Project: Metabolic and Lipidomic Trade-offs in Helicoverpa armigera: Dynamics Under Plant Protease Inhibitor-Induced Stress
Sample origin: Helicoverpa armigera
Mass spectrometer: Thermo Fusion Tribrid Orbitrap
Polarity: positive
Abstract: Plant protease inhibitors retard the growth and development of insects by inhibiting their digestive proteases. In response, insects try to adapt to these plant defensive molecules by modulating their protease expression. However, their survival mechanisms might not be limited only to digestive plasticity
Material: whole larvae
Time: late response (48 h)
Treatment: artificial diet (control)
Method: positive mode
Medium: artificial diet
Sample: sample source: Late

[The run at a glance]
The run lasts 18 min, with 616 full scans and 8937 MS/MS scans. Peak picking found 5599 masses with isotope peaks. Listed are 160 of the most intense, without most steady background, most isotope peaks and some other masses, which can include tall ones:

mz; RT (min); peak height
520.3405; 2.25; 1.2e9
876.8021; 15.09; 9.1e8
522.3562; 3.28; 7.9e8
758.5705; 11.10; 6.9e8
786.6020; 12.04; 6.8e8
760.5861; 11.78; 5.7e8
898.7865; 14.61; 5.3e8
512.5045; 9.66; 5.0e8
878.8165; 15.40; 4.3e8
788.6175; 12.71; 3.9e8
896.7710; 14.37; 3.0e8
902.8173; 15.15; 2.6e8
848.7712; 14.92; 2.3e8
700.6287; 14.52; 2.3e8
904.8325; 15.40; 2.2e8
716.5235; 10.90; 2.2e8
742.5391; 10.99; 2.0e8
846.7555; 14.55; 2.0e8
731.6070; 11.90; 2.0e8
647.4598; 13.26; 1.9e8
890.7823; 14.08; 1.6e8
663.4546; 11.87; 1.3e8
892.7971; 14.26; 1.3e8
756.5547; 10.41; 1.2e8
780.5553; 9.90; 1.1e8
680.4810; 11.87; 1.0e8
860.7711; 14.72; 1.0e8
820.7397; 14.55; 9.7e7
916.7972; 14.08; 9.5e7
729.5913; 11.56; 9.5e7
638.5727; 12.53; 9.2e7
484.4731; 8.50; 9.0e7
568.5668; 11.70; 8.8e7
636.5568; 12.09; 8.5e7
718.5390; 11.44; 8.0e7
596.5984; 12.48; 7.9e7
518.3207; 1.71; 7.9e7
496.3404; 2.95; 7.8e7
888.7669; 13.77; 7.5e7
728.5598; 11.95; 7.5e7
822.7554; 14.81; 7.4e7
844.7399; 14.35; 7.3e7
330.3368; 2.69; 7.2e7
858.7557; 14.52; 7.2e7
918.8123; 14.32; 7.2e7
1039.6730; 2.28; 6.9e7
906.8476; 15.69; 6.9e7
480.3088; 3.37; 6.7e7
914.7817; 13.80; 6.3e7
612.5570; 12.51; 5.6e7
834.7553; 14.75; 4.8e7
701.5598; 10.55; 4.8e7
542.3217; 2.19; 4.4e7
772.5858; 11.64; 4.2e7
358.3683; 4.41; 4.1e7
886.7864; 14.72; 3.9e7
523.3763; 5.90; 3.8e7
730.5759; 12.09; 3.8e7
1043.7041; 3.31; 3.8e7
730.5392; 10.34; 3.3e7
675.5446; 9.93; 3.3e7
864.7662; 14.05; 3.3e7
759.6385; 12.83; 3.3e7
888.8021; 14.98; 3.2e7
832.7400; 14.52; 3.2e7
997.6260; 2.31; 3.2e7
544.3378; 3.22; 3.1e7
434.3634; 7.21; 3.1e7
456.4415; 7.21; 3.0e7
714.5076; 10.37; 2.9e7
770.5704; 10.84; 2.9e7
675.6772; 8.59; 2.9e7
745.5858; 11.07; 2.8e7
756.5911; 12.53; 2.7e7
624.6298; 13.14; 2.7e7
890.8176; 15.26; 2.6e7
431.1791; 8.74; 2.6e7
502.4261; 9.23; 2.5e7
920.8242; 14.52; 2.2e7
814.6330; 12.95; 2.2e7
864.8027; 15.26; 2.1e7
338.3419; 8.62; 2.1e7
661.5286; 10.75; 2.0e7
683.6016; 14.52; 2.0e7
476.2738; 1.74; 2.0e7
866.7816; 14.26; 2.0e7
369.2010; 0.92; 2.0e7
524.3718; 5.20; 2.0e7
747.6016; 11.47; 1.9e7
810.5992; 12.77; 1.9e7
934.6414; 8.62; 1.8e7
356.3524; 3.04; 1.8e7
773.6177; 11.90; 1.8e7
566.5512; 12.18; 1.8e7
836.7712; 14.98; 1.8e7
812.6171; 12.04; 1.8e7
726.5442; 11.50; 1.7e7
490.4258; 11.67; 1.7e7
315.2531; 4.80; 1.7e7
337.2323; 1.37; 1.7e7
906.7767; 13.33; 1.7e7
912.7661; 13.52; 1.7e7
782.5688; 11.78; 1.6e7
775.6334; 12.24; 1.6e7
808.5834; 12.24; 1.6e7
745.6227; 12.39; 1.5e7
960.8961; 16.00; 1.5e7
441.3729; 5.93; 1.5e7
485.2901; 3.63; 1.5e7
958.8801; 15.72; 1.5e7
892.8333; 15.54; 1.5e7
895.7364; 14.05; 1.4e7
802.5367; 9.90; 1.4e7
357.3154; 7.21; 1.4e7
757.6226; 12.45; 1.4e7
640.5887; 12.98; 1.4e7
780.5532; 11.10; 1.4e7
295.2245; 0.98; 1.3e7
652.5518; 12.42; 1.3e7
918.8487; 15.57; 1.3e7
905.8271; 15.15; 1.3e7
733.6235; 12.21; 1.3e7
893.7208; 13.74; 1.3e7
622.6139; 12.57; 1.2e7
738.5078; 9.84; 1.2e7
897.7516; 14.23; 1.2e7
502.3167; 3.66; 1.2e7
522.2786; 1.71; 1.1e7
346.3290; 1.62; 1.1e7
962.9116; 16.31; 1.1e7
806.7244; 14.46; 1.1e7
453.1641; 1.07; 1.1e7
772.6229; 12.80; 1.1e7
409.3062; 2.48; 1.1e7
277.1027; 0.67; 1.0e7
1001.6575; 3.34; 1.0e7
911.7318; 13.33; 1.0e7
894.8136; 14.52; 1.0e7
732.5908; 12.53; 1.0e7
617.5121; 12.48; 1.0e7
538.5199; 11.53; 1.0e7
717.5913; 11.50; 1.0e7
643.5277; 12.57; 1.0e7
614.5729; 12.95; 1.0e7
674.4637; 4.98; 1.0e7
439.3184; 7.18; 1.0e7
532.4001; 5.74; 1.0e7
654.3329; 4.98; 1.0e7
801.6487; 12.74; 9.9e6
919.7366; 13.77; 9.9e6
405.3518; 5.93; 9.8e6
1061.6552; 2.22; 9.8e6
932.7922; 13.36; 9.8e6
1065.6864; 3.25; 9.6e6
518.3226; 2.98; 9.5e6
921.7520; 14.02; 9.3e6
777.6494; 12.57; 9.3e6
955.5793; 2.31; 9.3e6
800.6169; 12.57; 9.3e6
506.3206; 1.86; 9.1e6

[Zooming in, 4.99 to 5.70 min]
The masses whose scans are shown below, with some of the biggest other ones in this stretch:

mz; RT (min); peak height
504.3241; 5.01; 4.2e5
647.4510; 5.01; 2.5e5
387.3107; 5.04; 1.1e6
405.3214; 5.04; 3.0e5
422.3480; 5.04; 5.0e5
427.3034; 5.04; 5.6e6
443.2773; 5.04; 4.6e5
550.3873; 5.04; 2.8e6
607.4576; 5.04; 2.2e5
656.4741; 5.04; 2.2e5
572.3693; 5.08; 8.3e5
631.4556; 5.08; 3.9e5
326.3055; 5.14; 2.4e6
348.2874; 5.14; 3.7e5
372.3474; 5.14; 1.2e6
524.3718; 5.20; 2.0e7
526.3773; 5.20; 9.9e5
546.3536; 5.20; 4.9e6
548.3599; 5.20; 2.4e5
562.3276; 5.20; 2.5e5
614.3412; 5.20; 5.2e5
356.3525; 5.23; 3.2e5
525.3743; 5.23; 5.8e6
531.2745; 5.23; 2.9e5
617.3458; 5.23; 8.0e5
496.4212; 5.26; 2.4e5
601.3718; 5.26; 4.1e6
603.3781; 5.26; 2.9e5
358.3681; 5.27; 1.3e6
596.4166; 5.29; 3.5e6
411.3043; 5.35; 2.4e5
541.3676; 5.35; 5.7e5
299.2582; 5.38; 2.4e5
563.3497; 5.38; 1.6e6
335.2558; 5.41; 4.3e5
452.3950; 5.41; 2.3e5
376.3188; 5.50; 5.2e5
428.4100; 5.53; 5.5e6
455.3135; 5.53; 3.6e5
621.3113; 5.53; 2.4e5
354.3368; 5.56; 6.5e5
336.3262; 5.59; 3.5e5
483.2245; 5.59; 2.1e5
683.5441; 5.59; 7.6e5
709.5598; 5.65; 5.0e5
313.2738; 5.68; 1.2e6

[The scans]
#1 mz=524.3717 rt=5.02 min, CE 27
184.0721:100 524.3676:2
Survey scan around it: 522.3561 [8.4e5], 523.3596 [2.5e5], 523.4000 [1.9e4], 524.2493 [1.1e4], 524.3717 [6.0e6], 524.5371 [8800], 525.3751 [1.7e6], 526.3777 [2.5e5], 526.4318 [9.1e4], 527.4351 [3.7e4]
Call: The ion is C26H55NO7P+. Likely class: Glycerophospholipids.
Peak assignments: m/z 184.0721 C5H15NO4P+; m/z 524.3676 C26H55NO7P+ precursor

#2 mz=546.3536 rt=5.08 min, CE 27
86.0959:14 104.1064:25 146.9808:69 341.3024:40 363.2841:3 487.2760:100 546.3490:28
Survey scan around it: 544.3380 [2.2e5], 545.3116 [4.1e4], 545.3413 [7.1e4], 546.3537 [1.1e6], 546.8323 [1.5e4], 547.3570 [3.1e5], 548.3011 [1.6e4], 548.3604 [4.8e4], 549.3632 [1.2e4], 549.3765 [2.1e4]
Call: Comes out with scan 1, and the two masses fit one molecule, C26H54NO7P, as [M+H]+ there and [M+Na]+ here. So this ion is probably C26H54NNaO7P+.
Peak assignments: m/z 86.0959 C5H12N+; m/z 104.1064 C5H14NO+; m/z 146.9808 C2H5NaO4P+; m/z 341.3024 C21H41O3+; m/z 487.2760 C23H45NaO7P+ loss of C3H9N; m/z 546.3490 C26H54NNaO7P+ precursor

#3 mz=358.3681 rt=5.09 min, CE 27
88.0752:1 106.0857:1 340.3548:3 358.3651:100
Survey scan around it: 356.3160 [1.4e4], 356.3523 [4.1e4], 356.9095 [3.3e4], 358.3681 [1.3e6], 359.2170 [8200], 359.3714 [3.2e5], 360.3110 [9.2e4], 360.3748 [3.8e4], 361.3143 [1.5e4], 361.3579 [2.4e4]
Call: The ion is C22H48NO2+.
Peak assignments: m/z 340.3548 C22H46NO+ loss of H2O; m/z 358.3651 C22H48NO2+ precursor

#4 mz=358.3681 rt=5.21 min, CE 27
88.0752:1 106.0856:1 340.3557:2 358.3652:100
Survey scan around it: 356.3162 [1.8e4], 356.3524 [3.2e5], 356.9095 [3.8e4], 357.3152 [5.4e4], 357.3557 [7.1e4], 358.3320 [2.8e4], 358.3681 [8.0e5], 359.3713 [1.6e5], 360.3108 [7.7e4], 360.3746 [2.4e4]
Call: The ion is C22H48NO2+.
Peak assignments: m/z 340.3557 C22H46NO+ loss of H2O; m/z 358.3652 C22H48NO2+ precursor

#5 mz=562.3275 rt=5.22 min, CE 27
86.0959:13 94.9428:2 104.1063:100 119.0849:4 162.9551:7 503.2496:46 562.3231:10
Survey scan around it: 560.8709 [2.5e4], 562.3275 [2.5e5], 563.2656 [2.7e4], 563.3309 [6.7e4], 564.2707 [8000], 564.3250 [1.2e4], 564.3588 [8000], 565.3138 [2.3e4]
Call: Appears at about the same time as scan 1, and together they fit one molecule, C26H54NO7P, as [M+H]+ there and [M+K]+ here. Tentatively the lipid LPC 18:0 (C26H54NO7P, [M+K]+).
Peak assignments: m/z 86.0959 C5H12N+; m/z 104.1063 C5H14NO+; m/z 162.9551 C2H5KO4P+; m/z 503.2496 C23H45KO7P+ loss of C3H9N; m/z 562.3231 C26H54KNO7P+ precursor

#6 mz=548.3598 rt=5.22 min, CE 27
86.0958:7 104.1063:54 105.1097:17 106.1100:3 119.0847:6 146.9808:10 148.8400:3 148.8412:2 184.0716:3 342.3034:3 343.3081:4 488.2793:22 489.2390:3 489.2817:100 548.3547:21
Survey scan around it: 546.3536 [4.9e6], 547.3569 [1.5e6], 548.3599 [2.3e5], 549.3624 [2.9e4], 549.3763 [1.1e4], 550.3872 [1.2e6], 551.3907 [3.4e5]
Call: Tentatively the lipid LPC 18:0 or its isomer PC O-18:0 (C26H54NO7P, [M+Na]+). The selected precursor is its M+2 isotope peak.

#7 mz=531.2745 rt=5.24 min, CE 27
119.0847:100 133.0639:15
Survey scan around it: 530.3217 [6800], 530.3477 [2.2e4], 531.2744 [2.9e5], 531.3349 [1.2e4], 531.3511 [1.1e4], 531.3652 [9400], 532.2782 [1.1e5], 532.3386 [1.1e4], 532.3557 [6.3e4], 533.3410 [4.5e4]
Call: Formula candidates: C33H39O6+, score 0.85. If right, neutral C33H38O6, [M+H]+. If C33H39O6+: fragment formulas: 133.0639 C9H9O+, 119.0847 C9H11+.

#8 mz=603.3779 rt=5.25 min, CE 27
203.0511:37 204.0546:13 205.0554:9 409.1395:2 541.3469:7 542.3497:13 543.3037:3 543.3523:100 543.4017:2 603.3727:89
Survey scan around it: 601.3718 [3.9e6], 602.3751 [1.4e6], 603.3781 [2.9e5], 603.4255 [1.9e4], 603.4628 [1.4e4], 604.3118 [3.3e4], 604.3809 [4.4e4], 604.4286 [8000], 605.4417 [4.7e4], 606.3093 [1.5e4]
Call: Ion formula probably C33H54NaO8+. The selected precursor is its M+2 isotope peak.

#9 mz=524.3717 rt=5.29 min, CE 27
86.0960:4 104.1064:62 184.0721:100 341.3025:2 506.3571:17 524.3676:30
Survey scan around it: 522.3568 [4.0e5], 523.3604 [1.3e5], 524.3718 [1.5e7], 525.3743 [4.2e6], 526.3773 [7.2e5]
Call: Appears at about the same time as scan 5, and together they fit one molecule, C26H54NO7P, as [M+K]+ there and [M+H]+ here. Lipid: LPC 18:0 (C26H54NO7P, [M+H]+).
Peak assignments: m/z 104.1064 C5H14NO+; m/z 184.0721 C5H15NO4P+; m/z 506.3571 C26H53NO6P+ loss of H2O; m/z 524.3676 C26H55NO7P+ precursor

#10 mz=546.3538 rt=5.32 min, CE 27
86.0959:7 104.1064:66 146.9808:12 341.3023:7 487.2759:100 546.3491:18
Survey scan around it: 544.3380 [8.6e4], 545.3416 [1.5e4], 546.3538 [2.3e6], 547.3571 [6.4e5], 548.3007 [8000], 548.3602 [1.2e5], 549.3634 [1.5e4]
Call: Elutes with scan 9, and together they fit one molecule, C26H54NO7P, as [M+H]+ there and [M+Na]+ here. C26H54NO7P, seen as [M+Na]+: LPC 18:0.
Peak assignments: m/z 104.1064 C5H14NO+; m/z 146.9808 C2H5NaO4P+; m/z 341.3023 C21H41O3+; m/z 487.2759 C23H45NaO7P+ loss of C3H9N; m/z 546.3491 C26H54NNaO7P+ precursor

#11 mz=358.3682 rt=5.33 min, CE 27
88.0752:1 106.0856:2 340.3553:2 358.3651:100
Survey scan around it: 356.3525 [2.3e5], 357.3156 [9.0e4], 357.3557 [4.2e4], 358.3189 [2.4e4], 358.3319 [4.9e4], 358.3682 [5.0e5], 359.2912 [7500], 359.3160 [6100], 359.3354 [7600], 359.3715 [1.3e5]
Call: The ion is C22H48NO2+.
Peak assignments: m/z 340.3553 C22H46NO+ loss of H2O; m/z 358.3651 C22H48NO2+ precursor

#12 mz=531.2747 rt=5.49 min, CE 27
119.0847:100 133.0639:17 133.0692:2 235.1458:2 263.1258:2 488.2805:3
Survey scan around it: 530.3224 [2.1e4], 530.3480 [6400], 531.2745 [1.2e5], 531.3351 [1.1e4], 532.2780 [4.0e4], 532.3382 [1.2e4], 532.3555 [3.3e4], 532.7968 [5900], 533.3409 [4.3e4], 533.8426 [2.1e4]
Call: Formula candidates: C33H39O6+, score 0.76. If right, neutral C33H38O6, [M+H]+. If C33H39O6+: fragments: 133.0639 C9H9O+, 119.0847 C9H11+.

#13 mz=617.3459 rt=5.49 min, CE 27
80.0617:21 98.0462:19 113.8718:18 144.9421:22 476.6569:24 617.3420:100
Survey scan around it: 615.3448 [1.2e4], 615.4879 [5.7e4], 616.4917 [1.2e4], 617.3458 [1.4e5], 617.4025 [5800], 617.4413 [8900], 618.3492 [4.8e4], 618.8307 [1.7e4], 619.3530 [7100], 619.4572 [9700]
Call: Ion formula probably C33H54KO8+. Another ion of the same compound would help confirm this.

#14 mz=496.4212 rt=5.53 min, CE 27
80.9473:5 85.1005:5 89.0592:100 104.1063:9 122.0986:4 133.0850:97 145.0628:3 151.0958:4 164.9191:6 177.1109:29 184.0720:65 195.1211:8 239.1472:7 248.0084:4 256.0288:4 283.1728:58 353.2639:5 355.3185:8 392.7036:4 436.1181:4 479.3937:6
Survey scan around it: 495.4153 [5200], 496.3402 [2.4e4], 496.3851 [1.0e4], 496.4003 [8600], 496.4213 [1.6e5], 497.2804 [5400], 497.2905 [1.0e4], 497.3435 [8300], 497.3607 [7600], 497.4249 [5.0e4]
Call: By mass alone: 133.0850 C6H13O3+, 104.1063 C5H14NO+, 89.0592 C4H9O2+, 85.1005 C6H13+. Possible markers: 133.0850 (polyethylene glycol unit), 89.0592 (polyethylene glycol unit).

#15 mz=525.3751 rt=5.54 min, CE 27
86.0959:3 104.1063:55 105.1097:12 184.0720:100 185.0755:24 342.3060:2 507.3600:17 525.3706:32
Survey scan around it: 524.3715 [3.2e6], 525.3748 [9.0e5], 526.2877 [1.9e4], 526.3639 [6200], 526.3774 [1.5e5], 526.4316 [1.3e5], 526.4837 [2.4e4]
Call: The ion is C26H55NO7P+. The selected precursor is its M+1 isotope peak.

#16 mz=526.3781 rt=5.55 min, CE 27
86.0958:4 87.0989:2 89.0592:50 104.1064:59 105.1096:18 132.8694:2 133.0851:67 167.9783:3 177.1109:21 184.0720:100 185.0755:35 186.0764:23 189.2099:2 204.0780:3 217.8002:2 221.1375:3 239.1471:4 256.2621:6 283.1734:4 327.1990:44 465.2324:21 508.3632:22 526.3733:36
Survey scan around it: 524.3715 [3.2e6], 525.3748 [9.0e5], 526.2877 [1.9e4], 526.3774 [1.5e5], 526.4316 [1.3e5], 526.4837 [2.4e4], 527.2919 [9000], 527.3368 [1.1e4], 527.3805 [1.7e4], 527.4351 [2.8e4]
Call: Ion formula probably C26H55NO7P+. The selected precursor is its M+2 isotope peak. The spectrum may be mixed.

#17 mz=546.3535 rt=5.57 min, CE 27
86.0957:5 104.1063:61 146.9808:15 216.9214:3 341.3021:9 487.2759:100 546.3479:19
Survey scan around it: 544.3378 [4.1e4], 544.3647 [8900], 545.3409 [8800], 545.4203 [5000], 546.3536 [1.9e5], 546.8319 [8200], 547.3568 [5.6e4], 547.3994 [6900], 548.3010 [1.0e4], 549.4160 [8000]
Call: This mass peaks at the same time as that of scan 9, and together they fit one molecule, C26H54NO7P, as [M+H]+ there and [M+Na]+ here. Probably LPC 18:0, C26H54NO7P, as [M+Na]+.
Peak assignments: m/z 86.0957 C5H12N+; m/z 104.1063 C5H14NO+; m/z 146.9808 C2H5NaO4P+; m/z 341.3021 C21H41O3+; m/z 487.2759 C23H45NaO7P+ loss of C3H9N; m/z 546.3479 C26H54NNaO7P+ precursor

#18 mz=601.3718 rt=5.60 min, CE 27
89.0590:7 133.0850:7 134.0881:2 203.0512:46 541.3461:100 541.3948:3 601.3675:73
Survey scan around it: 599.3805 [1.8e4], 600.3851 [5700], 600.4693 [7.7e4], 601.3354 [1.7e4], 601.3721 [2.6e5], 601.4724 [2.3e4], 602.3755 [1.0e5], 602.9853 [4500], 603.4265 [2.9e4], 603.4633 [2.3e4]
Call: Comes out with scan 13, and together they fit one molecule, C33H54O8, as [M+K]+ there and [M+Na]+ here. That would make the ion C33H54NaO8+.
Peak assignments: m/z 203.0512 C6H12NaO6+; m/z 541.3461 C31H50NaO6+ loss of C2H4O2; m/z 601.3675 C33H54NaO8+ precursor

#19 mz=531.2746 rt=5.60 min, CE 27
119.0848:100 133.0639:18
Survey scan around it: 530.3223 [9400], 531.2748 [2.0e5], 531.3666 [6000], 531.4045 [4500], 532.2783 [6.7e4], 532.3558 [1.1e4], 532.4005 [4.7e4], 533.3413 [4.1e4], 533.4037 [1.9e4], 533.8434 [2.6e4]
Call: Formula candidates: C33H39O6+, score 0.82. If right, neutral C33H38O6, [M+H]+. If C33H39O6+: assigned ions: 133.0639 C9H9O+, 119.0848 C9H11+.

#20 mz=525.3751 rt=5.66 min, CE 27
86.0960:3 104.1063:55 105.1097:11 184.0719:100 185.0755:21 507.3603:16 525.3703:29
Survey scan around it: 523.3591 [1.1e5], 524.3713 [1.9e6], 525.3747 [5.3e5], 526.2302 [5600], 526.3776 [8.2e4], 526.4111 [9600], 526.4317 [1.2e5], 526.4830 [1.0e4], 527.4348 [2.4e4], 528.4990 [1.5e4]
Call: The ion is C26H55NO7P+. Likely class: Glycerophospholipids. The selected precursor is its M+1 isotope peak.

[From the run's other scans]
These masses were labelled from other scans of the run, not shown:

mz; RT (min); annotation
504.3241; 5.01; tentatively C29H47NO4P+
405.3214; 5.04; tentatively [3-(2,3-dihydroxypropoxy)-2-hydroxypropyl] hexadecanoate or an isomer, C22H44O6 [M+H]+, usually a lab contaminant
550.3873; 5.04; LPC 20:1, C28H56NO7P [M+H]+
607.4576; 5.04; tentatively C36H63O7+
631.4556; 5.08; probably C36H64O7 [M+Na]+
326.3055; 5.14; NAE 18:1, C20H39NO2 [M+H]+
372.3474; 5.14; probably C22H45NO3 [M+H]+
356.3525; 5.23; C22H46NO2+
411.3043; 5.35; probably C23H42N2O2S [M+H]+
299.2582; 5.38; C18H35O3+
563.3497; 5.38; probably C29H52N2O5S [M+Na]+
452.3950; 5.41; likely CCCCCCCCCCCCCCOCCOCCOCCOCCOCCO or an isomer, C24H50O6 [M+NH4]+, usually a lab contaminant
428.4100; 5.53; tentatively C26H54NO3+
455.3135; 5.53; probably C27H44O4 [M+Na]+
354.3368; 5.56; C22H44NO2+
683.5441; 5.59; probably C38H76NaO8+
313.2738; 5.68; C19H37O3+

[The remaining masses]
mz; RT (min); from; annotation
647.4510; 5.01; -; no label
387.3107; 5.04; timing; probably [M+H-H2O]+ of the molecule that gives 405.3214 (C22H44O6), usually a lab contaminant
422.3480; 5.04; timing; probably [M+NH4]+ of the molecule that gives 405.3214 (C22H44O6), usually a lab contaminant
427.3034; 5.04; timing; probably [M+Na]+ of the molecule that gives 405.3214 (C22H44O6), usually a lab contaminant
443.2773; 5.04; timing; probably [M+K]+ of the molecule that gives 405.3214 (C22H44O6), usually a lab contaminant
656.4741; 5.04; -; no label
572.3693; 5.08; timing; probably [M+Na]+ of the molecule that gives 550.3873 (LPC 20:1)
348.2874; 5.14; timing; probably [M+Na]+ of the molecule that gives 326.3055 (NAE 18:1)
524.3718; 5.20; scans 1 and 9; LPC 18:0, C26H54NO7P [M+H]+
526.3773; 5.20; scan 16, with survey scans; probably an isotope peak of 524.3718
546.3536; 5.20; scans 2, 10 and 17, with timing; probably [M+Na]+ of the molecule that gives 524.3718 (LPC 18:0)
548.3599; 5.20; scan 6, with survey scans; probably an isotope peak of 546.3536
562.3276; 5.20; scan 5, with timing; probably [M+K]+ of the molecule that gives 524.3718 (LPC 18:0)
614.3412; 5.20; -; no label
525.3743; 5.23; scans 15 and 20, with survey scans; probably an isotope peak of 524.3718
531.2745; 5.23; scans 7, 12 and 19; no label
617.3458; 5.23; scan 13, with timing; probably [M+K]+ of the molecule that gives 601.3718 (C33H54O8)
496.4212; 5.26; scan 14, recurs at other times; no label (perhaps background, or a peak's tail)
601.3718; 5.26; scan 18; probably C33H54O8 [M+Na]+
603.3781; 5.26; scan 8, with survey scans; probably an isotope peak of 601.3718
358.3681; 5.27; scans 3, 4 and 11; C22H48NO2+
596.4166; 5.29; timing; probably [M+NH4]+ of the molecule that gives 601.3718 (C33H54O8)
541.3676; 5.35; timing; probably [M+H]+ of the molecule that gives 563.3497 (C29H52N2O5S)
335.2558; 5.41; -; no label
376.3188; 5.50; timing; probably [M+Na]+ of the molecule that gives 354.3368 (C22H43NO2)
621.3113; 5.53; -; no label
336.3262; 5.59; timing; probably [M+H-H2O]+ of the molecule that gives 354.3368 (C22H43NO2)
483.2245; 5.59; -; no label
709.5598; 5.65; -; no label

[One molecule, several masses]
- At 5.04 min, 2 masses probably come from one molecule, LPC 20:1 (C28H56NO7P): 550.3873 [M+H]+ and 572.3693 [M+Na]+.
- At 5.04 min, 5 masses probably come from one molecule, tentatively [3-(2,3-dihydroxypropoxy)-2-hydroxypropyl] hexadecanoate or an isomer (C22H44O6), usually a lab contaminant: 405.3214 [M+H]+, 427.3034 [M+Na]+, 422.3480 [M+NH4]+, 443.2773 [M+K]+ and 387.3107 [M+H-H2O]+.
- At 5.14 min, 2 masses probably come from one molecule, NAE 18:1 (C20H39NO2): 326.3055 [M+H]+ and 348.2874 [M+Na]+.
- At 5.20 min, 3 masses probably come from one molecule, LPC 18:0 (C26H54NO7P): 524.3718 [M+H]+, 546.3536 [M+Na]+ and 562.3276 [M+K]+.
- At 5.26 min, 3 masses probably come from one molecule, C33H54O8: 601.3718 [M+Na]+, 596.4166 [M+NH4]+ and 617.3458 [M+K]+.
- At 5.38 min, 2 masses probably come from one molecule, C29H52N2O5S: 563.3497 [M+Na]+ and 541.3676 [M+H]+.
- At 5.56 min, 3 masses probably come from one molecule, C22H43NO2: 354.3368 [M+H]+, 376.3188 [M+Na]+ and 336.3262 [M+H-H2O]+.